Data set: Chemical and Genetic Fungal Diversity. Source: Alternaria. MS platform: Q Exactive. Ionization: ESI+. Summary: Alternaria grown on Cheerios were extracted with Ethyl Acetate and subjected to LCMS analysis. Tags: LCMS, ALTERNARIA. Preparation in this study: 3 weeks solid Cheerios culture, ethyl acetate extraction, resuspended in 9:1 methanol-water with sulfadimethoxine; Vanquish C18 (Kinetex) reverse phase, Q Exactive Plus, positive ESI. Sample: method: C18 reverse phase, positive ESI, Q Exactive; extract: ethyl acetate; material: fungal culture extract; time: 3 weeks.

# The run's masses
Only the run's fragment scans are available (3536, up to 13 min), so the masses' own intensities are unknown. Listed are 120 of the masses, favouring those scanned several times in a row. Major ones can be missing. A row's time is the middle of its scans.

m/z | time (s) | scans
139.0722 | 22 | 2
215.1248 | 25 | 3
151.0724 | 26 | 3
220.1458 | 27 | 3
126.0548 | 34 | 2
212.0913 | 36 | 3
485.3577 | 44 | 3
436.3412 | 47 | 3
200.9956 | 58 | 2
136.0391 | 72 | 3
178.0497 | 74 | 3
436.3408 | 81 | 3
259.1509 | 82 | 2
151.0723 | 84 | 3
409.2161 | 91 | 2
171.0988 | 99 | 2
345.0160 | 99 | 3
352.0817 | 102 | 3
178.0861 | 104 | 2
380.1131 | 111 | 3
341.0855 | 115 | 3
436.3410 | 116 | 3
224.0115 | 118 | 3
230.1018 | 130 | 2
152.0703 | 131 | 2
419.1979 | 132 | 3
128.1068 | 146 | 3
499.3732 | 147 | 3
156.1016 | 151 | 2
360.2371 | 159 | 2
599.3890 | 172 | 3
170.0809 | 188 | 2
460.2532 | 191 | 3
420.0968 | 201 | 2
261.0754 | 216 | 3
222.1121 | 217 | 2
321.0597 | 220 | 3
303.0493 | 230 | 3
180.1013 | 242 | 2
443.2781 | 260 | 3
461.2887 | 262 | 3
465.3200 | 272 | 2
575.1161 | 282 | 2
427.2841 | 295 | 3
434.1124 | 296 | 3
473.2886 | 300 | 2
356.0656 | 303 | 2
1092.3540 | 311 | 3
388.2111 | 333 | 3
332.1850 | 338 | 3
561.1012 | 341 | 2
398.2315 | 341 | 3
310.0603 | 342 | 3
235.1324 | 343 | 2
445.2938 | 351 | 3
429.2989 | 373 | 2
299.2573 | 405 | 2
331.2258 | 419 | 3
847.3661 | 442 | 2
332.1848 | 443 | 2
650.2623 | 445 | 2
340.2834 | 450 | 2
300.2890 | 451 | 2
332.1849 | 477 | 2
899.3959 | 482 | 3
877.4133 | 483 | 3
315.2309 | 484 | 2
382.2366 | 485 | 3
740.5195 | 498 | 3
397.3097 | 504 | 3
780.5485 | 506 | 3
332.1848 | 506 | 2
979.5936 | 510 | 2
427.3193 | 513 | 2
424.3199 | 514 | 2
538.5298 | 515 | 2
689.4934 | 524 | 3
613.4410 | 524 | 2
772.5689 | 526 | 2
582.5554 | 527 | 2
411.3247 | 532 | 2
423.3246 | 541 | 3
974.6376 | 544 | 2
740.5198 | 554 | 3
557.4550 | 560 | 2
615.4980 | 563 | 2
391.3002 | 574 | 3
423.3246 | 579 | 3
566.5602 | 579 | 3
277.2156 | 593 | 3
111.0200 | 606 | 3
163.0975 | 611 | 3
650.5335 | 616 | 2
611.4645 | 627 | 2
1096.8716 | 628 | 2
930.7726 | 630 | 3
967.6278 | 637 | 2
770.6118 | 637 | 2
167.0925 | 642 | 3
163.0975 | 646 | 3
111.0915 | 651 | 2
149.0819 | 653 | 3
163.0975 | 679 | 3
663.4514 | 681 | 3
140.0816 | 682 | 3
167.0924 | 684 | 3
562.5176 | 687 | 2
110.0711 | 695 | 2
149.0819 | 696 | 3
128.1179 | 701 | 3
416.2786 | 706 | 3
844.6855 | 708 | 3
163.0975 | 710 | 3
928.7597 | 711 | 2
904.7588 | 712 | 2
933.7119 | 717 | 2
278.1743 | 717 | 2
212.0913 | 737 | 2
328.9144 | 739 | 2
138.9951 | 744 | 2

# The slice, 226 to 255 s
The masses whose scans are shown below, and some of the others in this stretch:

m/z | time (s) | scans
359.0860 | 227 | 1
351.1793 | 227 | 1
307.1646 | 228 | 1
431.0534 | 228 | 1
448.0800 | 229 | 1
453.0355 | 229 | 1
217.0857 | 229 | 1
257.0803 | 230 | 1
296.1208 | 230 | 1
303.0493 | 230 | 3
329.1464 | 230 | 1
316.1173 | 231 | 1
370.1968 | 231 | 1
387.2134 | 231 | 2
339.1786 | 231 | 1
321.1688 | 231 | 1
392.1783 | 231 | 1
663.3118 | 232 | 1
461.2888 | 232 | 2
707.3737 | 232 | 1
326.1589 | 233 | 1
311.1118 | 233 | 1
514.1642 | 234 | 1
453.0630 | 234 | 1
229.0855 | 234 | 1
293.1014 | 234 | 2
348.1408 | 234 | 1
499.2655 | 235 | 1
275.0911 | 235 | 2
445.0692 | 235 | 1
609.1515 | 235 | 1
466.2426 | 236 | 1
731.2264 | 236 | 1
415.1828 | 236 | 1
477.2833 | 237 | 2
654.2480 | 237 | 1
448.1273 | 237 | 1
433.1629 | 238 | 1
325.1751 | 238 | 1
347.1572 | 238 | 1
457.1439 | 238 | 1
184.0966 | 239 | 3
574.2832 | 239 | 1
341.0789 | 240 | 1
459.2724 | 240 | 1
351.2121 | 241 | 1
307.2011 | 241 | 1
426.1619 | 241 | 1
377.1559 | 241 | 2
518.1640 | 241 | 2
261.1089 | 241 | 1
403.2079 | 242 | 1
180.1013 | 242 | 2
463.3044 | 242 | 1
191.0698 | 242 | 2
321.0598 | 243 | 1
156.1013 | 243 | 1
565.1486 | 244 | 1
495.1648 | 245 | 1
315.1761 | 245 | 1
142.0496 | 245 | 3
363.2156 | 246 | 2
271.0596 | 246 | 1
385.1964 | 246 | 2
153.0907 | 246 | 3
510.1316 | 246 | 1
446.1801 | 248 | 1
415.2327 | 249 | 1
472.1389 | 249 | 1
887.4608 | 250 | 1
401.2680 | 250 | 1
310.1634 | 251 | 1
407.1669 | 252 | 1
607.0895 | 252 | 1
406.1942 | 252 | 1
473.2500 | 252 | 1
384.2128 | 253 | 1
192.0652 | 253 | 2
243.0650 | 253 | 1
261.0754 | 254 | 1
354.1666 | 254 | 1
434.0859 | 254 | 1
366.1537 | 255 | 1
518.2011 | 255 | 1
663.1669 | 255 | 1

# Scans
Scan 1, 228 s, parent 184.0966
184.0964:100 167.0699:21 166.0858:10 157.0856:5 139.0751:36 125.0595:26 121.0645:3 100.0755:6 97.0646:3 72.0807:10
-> Ion formula C9H14NO3+; adduct and structure open.
Peak formulas, by exact mass:
  72.0807 C4H10N+
  97.0646 C6H9O+ (loss of C3H5NO2)
  100.0755 C5H10NO+ (loss of C4H4O2)
  121.0645 C8H9O+ (loss of CH5NO2)
  125.0595 C7H9O2+ (loss of C2H5NO)
  139.0751 C8H11O2+ (loss of CH3NO)
  157.0856 C8H13O3+ (loss of HCN)
  166.0858 C9H12NO2+ (loss of H2O)
  167.0699 C9H11O3+ (loss of NH3)
  184.0964 precursor

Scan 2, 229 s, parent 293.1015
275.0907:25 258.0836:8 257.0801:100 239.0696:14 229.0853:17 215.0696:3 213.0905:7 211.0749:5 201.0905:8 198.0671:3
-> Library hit: Altenuene; C15H16O6; [M+H]+; COc1cc(O)c2c(c1)C1=CC(O)C(O)CC1(C)OC2=O.
Peak formulas, by exact mass:
  201.0905 C13H13O2+ (loss of C2H4O4)
  211.0749 C14H11O2+
  213.0905 C14H13O2+ (loss of CH4O4)
  215.0696 C13H11O3+ (loss of C2H6O3)
  229.0853 C14H13O3+ (loss of CH2O2 + H2O)
  239.0696 C15H11O3+ (loss of 3 H2O)
  257.0801 C15H13O4+ (loss of 2 H2O)
  275.0907 C15H15O5+ (loss of H2O)

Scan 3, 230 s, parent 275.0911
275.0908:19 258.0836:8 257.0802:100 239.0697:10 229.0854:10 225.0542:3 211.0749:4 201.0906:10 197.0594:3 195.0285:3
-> Ion formula C15H15O5+; adduct and structure open.
Peak formulas, by exact mass:
  201.0906 C13H13O2+ (loss of C2H2O3)
  229.0854 C14H13O3+ (loss of CH2O2)
  239.0697 C15H11O3+ (loss of 2 H2O)
  257.0802 C15H13O4+ (loss of H2O)
  275.0908 precursor

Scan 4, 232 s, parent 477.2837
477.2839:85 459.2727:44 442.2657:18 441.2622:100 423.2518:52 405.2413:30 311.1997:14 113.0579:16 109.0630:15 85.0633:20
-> Ion formula C27H41O7+; adduct and structure open.
Peak formulas, by exact mass:
  311.1997 C21H27O2+
  405.2413 C27H33O3+
  423.2518 C27H35O4+ (loss of 3 H2O)
  441.2622 C27H37O5+ (loss of 2 H2O)
  459.2727 C27H39O6+ (loss of H2O)
  477.2839 precursor

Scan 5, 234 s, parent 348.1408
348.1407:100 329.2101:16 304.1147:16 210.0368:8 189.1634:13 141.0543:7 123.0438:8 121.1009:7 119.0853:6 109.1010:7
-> Likely formula C16H23NO6 ([M+Na]+, ion C16H23NNaO6+). This scan alone may not settle the call.
Peak formulas, by exact mass:
  109.1010 C8H13+
  119.0853 C9H11+
  121.1009 C9H13+
  123.0438 C7H7O2+
  141.0543 C7H9O3+
  189.1634 C14H21+
  210.0368 C7H9NNaO5+
  304.1147 C14H19NNaO5+ (loss of C2H4O)
  348.1407 precursor

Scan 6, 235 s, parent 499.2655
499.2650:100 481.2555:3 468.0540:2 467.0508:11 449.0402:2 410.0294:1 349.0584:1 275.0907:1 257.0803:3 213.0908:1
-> Ion formula C27H40NaO7+; adduct and structure open. This ion alone may not settle the call.

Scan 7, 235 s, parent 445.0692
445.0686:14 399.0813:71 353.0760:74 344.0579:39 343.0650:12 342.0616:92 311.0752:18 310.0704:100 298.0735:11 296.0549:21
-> Formula candidates: C20H17N2O8S+ 0.75. Top candidate: [M+H]+ of C20H16N2O8S. Assuming C20H17N2O8S+: peaks explained: 399.0813 C19H15N2O8+, 353.0760 C18H13N2O6+, 344.0579 C17H14NO5S+, 310.0704 C17H12NO5+, 296.0549 C16H10NO5+. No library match.

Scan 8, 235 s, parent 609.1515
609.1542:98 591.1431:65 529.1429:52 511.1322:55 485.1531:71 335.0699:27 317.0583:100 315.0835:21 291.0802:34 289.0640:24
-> Formula candidates: C38H25O8+ 0.40; C24H30N2NaO15+ 0.08. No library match.

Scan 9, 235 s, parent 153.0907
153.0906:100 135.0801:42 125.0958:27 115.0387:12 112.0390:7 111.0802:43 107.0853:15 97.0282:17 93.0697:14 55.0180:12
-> Ion formula C9H13O2+; adduct and structure open.
Peak formulas, by exact mass:
  55.0180 C3H3O+ (loss of C6H10O)
  93.0697 C7H9+ (loss of C2H4O2)
  97.0282 C5H5O2+ (loss of C4H8)
  107.0853 C8H11+ (loss of CH2O2)
  111.0802 C7H11O+ (loss of C2H2O)
  125.0958 C8H13O+ (loss of CO)
  135.0801 C9H11O+ (loss of H2O)
  153.0906 precursor

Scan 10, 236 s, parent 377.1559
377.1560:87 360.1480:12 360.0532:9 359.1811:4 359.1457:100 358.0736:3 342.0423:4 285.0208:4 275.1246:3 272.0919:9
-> Likely formula C18H26O7 ([M+Na]+, ion C18H26NaO7+). This scan alone may not settle the call.
Peak formulas, by exact mass:
  359.1457 C18H24NaO6+ (loss of H2O)
  377.1560 precursor

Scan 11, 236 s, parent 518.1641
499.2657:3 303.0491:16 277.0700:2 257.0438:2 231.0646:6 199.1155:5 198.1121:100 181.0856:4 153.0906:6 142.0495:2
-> Formula candidates: C25H28NO11+ 0.88. Top candidate: [M+NH4]+ of C25H24O11. Assuming C25H28NO11+: peaks explained: 303.0491 C15H11O7+, 231.0646 C13H11O4+, 198.1121 C10H16NO3+, 153.0906 C9H13O2+. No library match.

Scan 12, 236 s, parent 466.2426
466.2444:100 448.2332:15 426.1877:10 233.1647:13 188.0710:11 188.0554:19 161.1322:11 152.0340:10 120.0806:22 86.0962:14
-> Likely formula C24H35NO8 ([M+H]+, ion C24H36NO8+).
Peak formulas, by exact mass:
  86.0962 C5H12N+
  120.0806 C8H10N+
  152.0340 C7H6NO3+
  161.1322 C12H17+
  188.0554 C7H10NO5+
  188.0710 C11H10NO2+
  448.2332 C24H34NO7+ (loss of H2O)
  466.2444 precursor

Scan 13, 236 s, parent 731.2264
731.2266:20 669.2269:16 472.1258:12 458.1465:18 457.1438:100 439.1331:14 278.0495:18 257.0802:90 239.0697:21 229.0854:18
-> Formula candidates: C34H39N2O16+ 0.33. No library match.

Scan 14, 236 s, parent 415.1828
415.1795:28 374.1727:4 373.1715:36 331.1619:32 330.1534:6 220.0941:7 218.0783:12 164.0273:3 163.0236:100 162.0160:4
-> Ion formula probably C20H28N2NaO6+. This ion alone may not settle the call.
Peak formulas, by exact mass:
  163.0236 C5H7O6+
  218.0783 C10H13NNaO3+
  220.0941 C10H15NNaO3+
  331.1619 C16H24N2NaO4+ (loss of C4H4O2)
  373.1715 C18H26N2NaO5+ (loss of C2H2O)
  415.1795 precursor

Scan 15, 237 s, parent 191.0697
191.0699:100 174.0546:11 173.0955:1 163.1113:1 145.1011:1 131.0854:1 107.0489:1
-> Ion formula probably C11H11O3+. This scan alone may not settle the call.

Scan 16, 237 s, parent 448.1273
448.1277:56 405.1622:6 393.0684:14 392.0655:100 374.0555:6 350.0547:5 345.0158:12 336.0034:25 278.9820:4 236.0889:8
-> Reads as metal adduct ion.

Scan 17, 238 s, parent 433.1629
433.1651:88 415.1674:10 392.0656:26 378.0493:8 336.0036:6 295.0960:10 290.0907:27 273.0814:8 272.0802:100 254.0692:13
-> Formula candidates: C18H29N2O8S+ 0.18. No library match.

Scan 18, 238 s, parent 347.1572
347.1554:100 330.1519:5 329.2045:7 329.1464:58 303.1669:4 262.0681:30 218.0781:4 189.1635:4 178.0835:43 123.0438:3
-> Ion formula probably C16H24N2NaO5+. This ion alone may not settle the call.
Peak formulas, by exact mass:
  123.0438 C7H7O2+
  178.0835 C8H13NNaO2+
  189.1635 C14H21+
  218.0781 C10H13NNaO3+
  262.0681 C11H13NNaO5+ (loss of C5H11N)
  303.1669 C15H24N2NaO3+ (loss of CO2)
  329.1464 C16H22N2NaO4+ (loss of H2O)
  347.1554 precursor

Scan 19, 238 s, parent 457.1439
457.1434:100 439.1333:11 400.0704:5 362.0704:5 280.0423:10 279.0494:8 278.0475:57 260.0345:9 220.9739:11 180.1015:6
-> Neutral losses: H2O to 439.1333. No confident formula. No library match.

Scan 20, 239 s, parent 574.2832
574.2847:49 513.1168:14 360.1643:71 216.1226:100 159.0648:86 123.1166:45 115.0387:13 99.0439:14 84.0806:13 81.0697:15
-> Ion formula probably C27H44NO12+.
Peak formulas, by exact mass:
  81.0697 C6H9+
  84.0806 C5H10N+
  99.0439 C5H7O2+
  115.0387 C5H7O3+
  123.1166 C9H15+
  159.0648 C7H11O4+
  216.1226 C10H18NO4+
  360.1643 C16H26NO8+
  574.2847 precursor

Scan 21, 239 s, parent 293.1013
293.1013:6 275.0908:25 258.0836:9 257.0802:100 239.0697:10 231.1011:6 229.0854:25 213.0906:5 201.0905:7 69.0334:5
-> Level 2: Altenuene | C15H16O6 | [M+H]+ | O1C(=O)c2c(O)cc(OC)cc2C2=CC(O)C(O)CC12C.
Peak formulas, by exact mass:
  201.0905 C13H13O2+ (loss of C2H4O4)
  213.0906 C14H13O2+ (loss of CH4O4)
  229.0854 C14H13O3+ (loss of CH2O2 + H2O)
  231.1011 C14H15O3+ (loss of CH2O3)
  239.0697 C15H11O3+ (loss of 3 H2O)
  257.0802 C15H13O4+ (loss of 2 H2O)
  275.0908 C15H15O5+ (loss of H2O)
  293.1013 precursor

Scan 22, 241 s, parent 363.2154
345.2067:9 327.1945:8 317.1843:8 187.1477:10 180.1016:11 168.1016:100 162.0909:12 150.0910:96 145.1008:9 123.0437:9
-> Ion formula C21H31O5+; adduct and structure open. This scan alone may not settle the call. Much of the strong signal is not assigned to this ion.

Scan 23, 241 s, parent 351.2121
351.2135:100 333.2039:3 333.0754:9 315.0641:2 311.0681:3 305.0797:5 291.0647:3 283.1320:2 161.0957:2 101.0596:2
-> Ion formula probably C18H32NaO5+. This scan alone may not settle the call.

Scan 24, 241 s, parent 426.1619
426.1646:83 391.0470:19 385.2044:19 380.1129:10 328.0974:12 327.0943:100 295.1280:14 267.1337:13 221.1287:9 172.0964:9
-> Likely formula C20H25N3O6 ([M+Na]+, ion C20H25N3NaO6+). This ion alone may not settle the call.
Peak formulas, by exact mass:
  172.0964 C8H14NO3+
  267.1337 C13H19N2O4+
  295.1280 C14H19N2O5+
  327.0943 C15H16N2NaO5+ (loss of C5H9NO)
  426.1646 precursor

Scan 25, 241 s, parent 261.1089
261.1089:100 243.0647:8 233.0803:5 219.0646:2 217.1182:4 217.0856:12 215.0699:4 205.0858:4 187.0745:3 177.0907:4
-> Reads as calcium adduct ion (CaC7H22N2O4Na+).

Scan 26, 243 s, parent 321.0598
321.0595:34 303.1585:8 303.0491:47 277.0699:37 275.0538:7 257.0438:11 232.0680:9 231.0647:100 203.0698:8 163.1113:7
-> Tentatively alternarian acid, COc1cc(O)c(C(=O)O)c(-c2c(C)cc(C(=O)O)oc2=O)c1 or a related isomer (C15H12O8, [M+H]+).
Peak formulas, by exact mass:
  203.0698 C12H11O3+
  231.0647 C13H11O4+ (loss of C2H2O4)
  257.0438 C14H9O5+ (loss of CH2O2 + H2O)
  275.0538 C14H11O6+ (loss of CH2O2)
  277.0699 C14H13O6+ (loss of CO2)
  303.0491 C15H11O7+ (loss of H2O)
  321.0595 precursor
Candidates for C15H12O8 [M+H]+, with the chance of each:
  alternarian acid, COc1cc(O)c(C(=O)O)c(-c2c(C)cc(C(=O)O)oc2=O)c1 (0.10)
  Alternatain B, COc1cc(O)c(C(=O)O)c(-c2cc(=O)oc(C(=O)O)c2C)c1 (0.05)
  not listed (0.85)

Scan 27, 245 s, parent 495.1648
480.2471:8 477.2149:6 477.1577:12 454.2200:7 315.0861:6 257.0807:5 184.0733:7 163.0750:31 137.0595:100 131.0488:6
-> Ion formula probably C27H27O9+.
Peak formulas, by exact mass:
  131.0488 C9H7O+
  137.0595 C8H9O2+
  163.0750 C10H11O2+
  257.0807 C15H13O4+
  315.0861 C17H15O6+

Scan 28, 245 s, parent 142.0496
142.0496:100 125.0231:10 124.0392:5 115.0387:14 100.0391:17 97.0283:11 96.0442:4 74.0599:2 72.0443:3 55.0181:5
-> Likely formula C6H7NO3 ([M+H]+, ion C6H8NO3+).
Peak formulas, by exact mass:
  55.0181 C3H3O+ (loss of C3H5NO2)
  72.0443 C3H6NO+ (loss of C3H2O2)
  96.0442 C5H6NO+ (loss of CH2O2)
  97.0283 C5H5O2+ (loss of CH3NO)
  100.0391 C4H6NO2+ (loss of C2H2O)
  115.0387 C5H7O3+ (loss of HCN)
  124.0392 C6H6NO2+ (loss of H2O)
  125.0231 C6H5O3+ (loss of NH3)
  142.0496 precursor
Candidates for C6H7NO3 [M+H]+, with the chance of each:
  azepane-2,4,5-trione, O=C1CC(=O)C(=O)CCN1 (0.06)
  4-acetyl-3-hydroxy-1,2-dihydropyrrol-5-one, CC(=O)C1=C(O)CNC1=O (0.04)
  4-hydroxy-6-oxo-2,3-dihydro-1H-pyridine-5-carbaldehyde, O=CC1=C(O)CCNC1=O (0.03)
  3-acetyl-4-hydroxy-1,2-dihydropyrrol-5-one, CC(=O)C1=C(O)C(=O)NC1 (0.03)
  not listed (0.84)

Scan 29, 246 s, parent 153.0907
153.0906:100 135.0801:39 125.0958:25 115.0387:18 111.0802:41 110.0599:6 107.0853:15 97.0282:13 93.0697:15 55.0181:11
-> Ion formula C9H13O2+; adduct and structure open.
Peak formulas, by exact mass:
  55.0181 C3H3O+ (loss of C6H10O)
  93.0697 C7H9+ (loss of C2H4O2)
  97.0282 C5H5O2+ (loss of C4H8)
  107.0853 C8H11+ (loss of CH2O2)
  111.0802 C7H11O+ (loss of C2H2O)
  125.0958 C8H13O+ (loss of CO)
  135.0801 C9H11O+ (loss of H2O)
  153.0906 precursor

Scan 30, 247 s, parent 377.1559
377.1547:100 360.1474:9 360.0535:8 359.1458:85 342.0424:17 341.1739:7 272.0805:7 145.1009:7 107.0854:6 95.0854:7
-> Likely formula C18H26O7 ([M+Na]+, ion C18H26NaO7+).
Peak formulas, by exact mass:
  95.0854 C7H11+
  107.0854 C8H11+
  145.1009 C11H13+
  359.1458 C18H24NaO6+ (loss of H2O)
  377.1547 precursor

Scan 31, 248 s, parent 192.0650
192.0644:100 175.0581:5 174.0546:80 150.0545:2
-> Ion formula C10H10NO3+; adduct and structure open.
Peak formulas, by exact mass:
  174.0546 C10H8NO2+ (loss of H2O)
  192.0644 precursor

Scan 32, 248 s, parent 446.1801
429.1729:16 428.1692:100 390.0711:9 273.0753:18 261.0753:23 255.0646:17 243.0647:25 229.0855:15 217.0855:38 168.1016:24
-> Likely formula C23H27NO8 ([M+H]+, ion C23H28NO8+).
Peak formulas, by exact mass:
  168.1016 C9H14NO2+
  217.0855 C13H13O3+
  229.0855 C14H13O3+
  243.0647 C14H11O4+
  255.0646 C15H11O4+
  261.0753 C14H13O5+
  273.0753 C15H13O5+
  428.1692 C23H26NO7+ (loss of H2O)

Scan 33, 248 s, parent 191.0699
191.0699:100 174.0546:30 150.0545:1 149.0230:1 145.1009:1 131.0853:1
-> Ion formula C11H11O3+; adduct and structure open. This scan alone may not settle the call.

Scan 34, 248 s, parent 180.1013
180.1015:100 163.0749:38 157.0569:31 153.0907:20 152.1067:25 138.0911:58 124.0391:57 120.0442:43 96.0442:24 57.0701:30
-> Ion formula probably C10H14NO2+.
Peak formulas, by exact mass:
  57.0701 C4H9+
  96.0442 C5H6NO+ (loss of C5H8O)
  120.0442 C7H6NO+ (loss of C3H8O)
  124.0391 C6H6NO2+ (loss of C4H8)
  138.0911 C8H12NO+ (loss of C2H2O)
  152.1067 C9H14NO+ (loss of CO)
  153.0907 C9H13O2+ (loss of HCN)
  163.0749 C10H11O2+ (loss of NH3)
  180.1015 precursor

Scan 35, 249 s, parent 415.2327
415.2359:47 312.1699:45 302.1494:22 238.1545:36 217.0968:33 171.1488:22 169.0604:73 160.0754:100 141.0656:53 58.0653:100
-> Tentatively Tentoxin, CC(C)CC1NC(=O)C(C)N(C)C(=O)CNC(=O)C(=Cc2ccccc2)N(C)C1=O or a related isomer (C22H30N4O4, [M+H]+). Class: Carboxylic acids and derivatives.
Peak formulas, by exact mass:
  58.0653 C3H8N+
  141.0656 C6H9N2O2+
  160.0754 C10H10NO+
  169.0604 C7H9N2O3+
  171.1488 C9H19N2O+
  217.0968 C12H13N2O2+
  238.1545 C12H20N3O2+
  302.1494 C16H20N3O3+
  312.1699 C18H22N3O2+
  415.2359 precursor

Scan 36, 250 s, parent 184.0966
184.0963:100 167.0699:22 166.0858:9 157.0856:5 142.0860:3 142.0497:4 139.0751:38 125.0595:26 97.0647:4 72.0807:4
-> Likely formula C9H13NO3 ([M+H]+, ion C9H14NO3+).
Peak formulas, by exact mass:
  72.0807 C4H10N+
  97.0647 C6H9O+ (loss of C3H5NO2)
  125.0595 C7H9O2+ (loss of C2H5NO)
  139.0751 C8H11O2+ (loss of CH3NO)
  142.0497 C6H8NO3+ (loss of C3H6)
  142.0860 C7H12NO2+ (loss of C2H2O)
  157.0856 C8H13O3+ (loss of HCN)
  166.0858 C9H12NO2+ (loss of H2O)
  167.0699 C9H11O3+ (loss of NH3)
  184.0963 precursor
Candidates for C9H13NO3 [M+H]+, with the chance of each:
  3-Aipta, CC(=O)C1=C(O)C(C(C)C)NC1=O (0.15)
  not listed (0.85)

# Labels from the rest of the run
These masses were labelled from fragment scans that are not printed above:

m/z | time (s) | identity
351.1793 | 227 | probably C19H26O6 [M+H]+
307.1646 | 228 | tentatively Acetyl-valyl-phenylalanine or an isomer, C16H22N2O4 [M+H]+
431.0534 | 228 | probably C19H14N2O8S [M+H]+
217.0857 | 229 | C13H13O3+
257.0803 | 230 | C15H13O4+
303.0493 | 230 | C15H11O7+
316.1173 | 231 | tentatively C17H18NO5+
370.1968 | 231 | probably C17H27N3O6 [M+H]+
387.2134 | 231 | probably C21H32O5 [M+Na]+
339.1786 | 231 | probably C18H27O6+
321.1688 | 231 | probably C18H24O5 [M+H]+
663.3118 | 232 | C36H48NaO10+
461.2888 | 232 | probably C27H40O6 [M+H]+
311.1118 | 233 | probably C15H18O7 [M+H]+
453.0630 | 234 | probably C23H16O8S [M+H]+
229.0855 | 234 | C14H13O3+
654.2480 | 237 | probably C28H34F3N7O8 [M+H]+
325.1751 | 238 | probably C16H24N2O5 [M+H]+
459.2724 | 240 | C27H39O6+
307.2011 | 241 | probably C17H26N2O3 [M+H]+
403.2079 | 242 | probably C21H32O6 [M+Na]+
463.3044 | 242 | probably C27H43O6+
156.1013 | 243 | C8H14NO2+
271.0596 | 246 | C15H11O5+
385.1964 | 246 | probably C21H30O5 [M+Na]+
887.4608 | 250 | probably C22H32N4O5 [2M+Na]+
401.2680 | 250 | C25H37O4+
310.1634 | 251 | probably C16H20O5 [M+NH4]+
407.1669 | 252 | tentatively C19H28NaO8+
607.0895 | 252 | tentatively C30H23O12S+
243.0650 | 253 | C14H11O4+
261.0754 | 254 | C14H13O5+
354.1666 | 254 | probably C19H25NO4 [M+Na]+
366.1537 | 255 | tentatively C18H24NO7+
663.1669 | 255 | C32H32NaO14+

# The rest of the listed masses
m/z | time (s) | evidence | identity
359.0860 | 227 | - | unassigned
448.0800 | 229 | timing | probably [M+NH4]+ of the molecule that gives 431.0534 (C19H14N2O8S)
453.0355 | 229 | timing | probably [M+Na]+ of the molecule that gives 431.0534 (C19H14N2O8S)
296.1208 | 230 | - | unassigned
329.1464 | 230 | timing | probably [M+Na]+ of the molecule that gives 307.1646 (tentatively Acetyl-valyl-phenylalanine or an isomer)
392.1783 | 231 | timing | probably [M+Na]+ of the molecule that gives 370.1968 (C17H27N3O6)
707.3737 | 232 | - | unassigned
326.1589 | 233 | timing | probably [M+H]+ of the molecule that gives 348.1408 (C16H23NO6)
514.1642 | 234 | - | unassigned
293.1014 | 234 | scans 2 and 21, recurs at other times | putatively Altenuene, C15H16O6 [M+H]+ (perhaps background, or a peak's tail)
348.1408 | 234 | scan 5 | probably C16H23NO6 [M+Na]+
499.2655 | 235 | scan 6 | probably C27H40NaO7+
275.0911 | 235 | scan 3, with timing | probably [M+H-2H2O]+ of the molecule that gives 311.1118 (C15H18O7)
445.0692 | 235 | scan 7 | unassigned
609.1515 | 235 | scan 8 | unassigned
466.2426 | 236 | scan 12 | probably C24H35NO8 [M+H]+
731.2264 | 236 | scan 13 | unassigned
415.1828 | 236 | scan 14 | tentatively C20H28N2NaO6+
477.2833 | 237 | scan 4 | C27H41O7+
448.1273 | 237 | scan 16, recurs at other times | probably a metal adduct ion (perhaps background, or a peak's tail)
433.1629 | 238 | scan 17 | unassigned
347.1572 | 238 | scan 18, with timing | probably [M+Na]+ of the molecule that gives 325.1751 (C16H24N2O5)
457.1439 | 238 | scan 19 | unassigned
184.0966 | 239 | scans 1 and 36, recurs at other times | probably C9H13NO3 [M+H]+ (perhaps background, or a peak's tail)
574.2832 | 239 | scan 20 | tentatively C27H44NO12+
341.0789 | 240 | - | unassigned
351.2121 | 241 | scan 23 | tentatively C18H32NaO5+
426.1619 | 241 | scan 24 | probably C20H25N3O6 [M+Na]+
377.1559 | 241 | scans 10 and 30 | probably C18H26O7 [M+Na]+
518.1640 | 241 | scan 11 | unassigned
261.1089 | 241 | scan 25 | probably a calcium adduct ion
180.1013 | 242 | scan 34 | tentatively C10H14NO2+
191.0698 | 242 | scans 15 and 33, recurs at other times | tentatively C11H11O3+ (perhaps background, or a peak's tail)
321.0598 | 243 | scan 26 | tentatively alternarian acid or an isomer, C15H12O8 [M+H]+
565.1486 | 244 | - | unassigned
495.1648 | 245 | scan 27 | tentatively C27H27O9+
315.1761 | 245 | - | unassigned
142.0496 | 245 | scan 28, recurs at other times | probably C6H7NO3 [M+H]+ (perhaps background, or a peak's tail)
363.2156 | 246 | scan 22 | probably C21H31O5+ (the spectrum may be mixed)
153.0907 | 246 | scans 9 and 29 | C9H13O2+
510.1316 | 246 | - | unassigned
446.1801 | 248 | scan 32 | probably C23H27NO8 [M+H]+
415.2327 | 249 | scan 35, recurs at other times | tentatively Tentoxin or an isomer, C22H30N4O4 [M+H]+ (perhaps background, or a peak's tail)
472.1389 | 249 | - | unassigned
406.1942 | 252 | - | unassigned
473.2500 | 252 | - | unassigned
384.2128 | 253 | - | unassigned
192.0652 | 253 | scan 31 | C10H10NO3+
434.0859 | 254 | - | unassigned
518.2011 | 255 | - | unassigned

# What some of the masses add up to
- At 228 s, 2 masses probably come from one molecule, tentatively Acetyl-valyl-phenylalanine or an isomer (C16H22N2O4): 307.1646 [M+H]+ and 329.1464 [M+Na]+.
- At 228 s, 3 masses probably come from one molecule, C19H14N2O8S: 431.0534 [M+H]+, 453.0355 [M+Na]+ and 448.0800 [M+NH4]+.
- At 231 s, 2 masses probably come from one molecule, C17H27N3O6: 370.1968 [M+H]+ and 392.1783 [M+Na]+.
- At 233 s, 2 masses probably come from one molecule, C15H18O7: 311.1118 [M+H]+ and 275.0911 [M+H-2H2O]+.
- At 234 s, 2 masses probably come from one molecule, C16H23NO6: 348.1408 [M+Na]+ and 326.1589 [M+H]+.
- At 238 s, 2 masses probably come from one molecule, C16H24N2O5: 325.1751 [M+H]+ and 347.1572 [M+Na]+.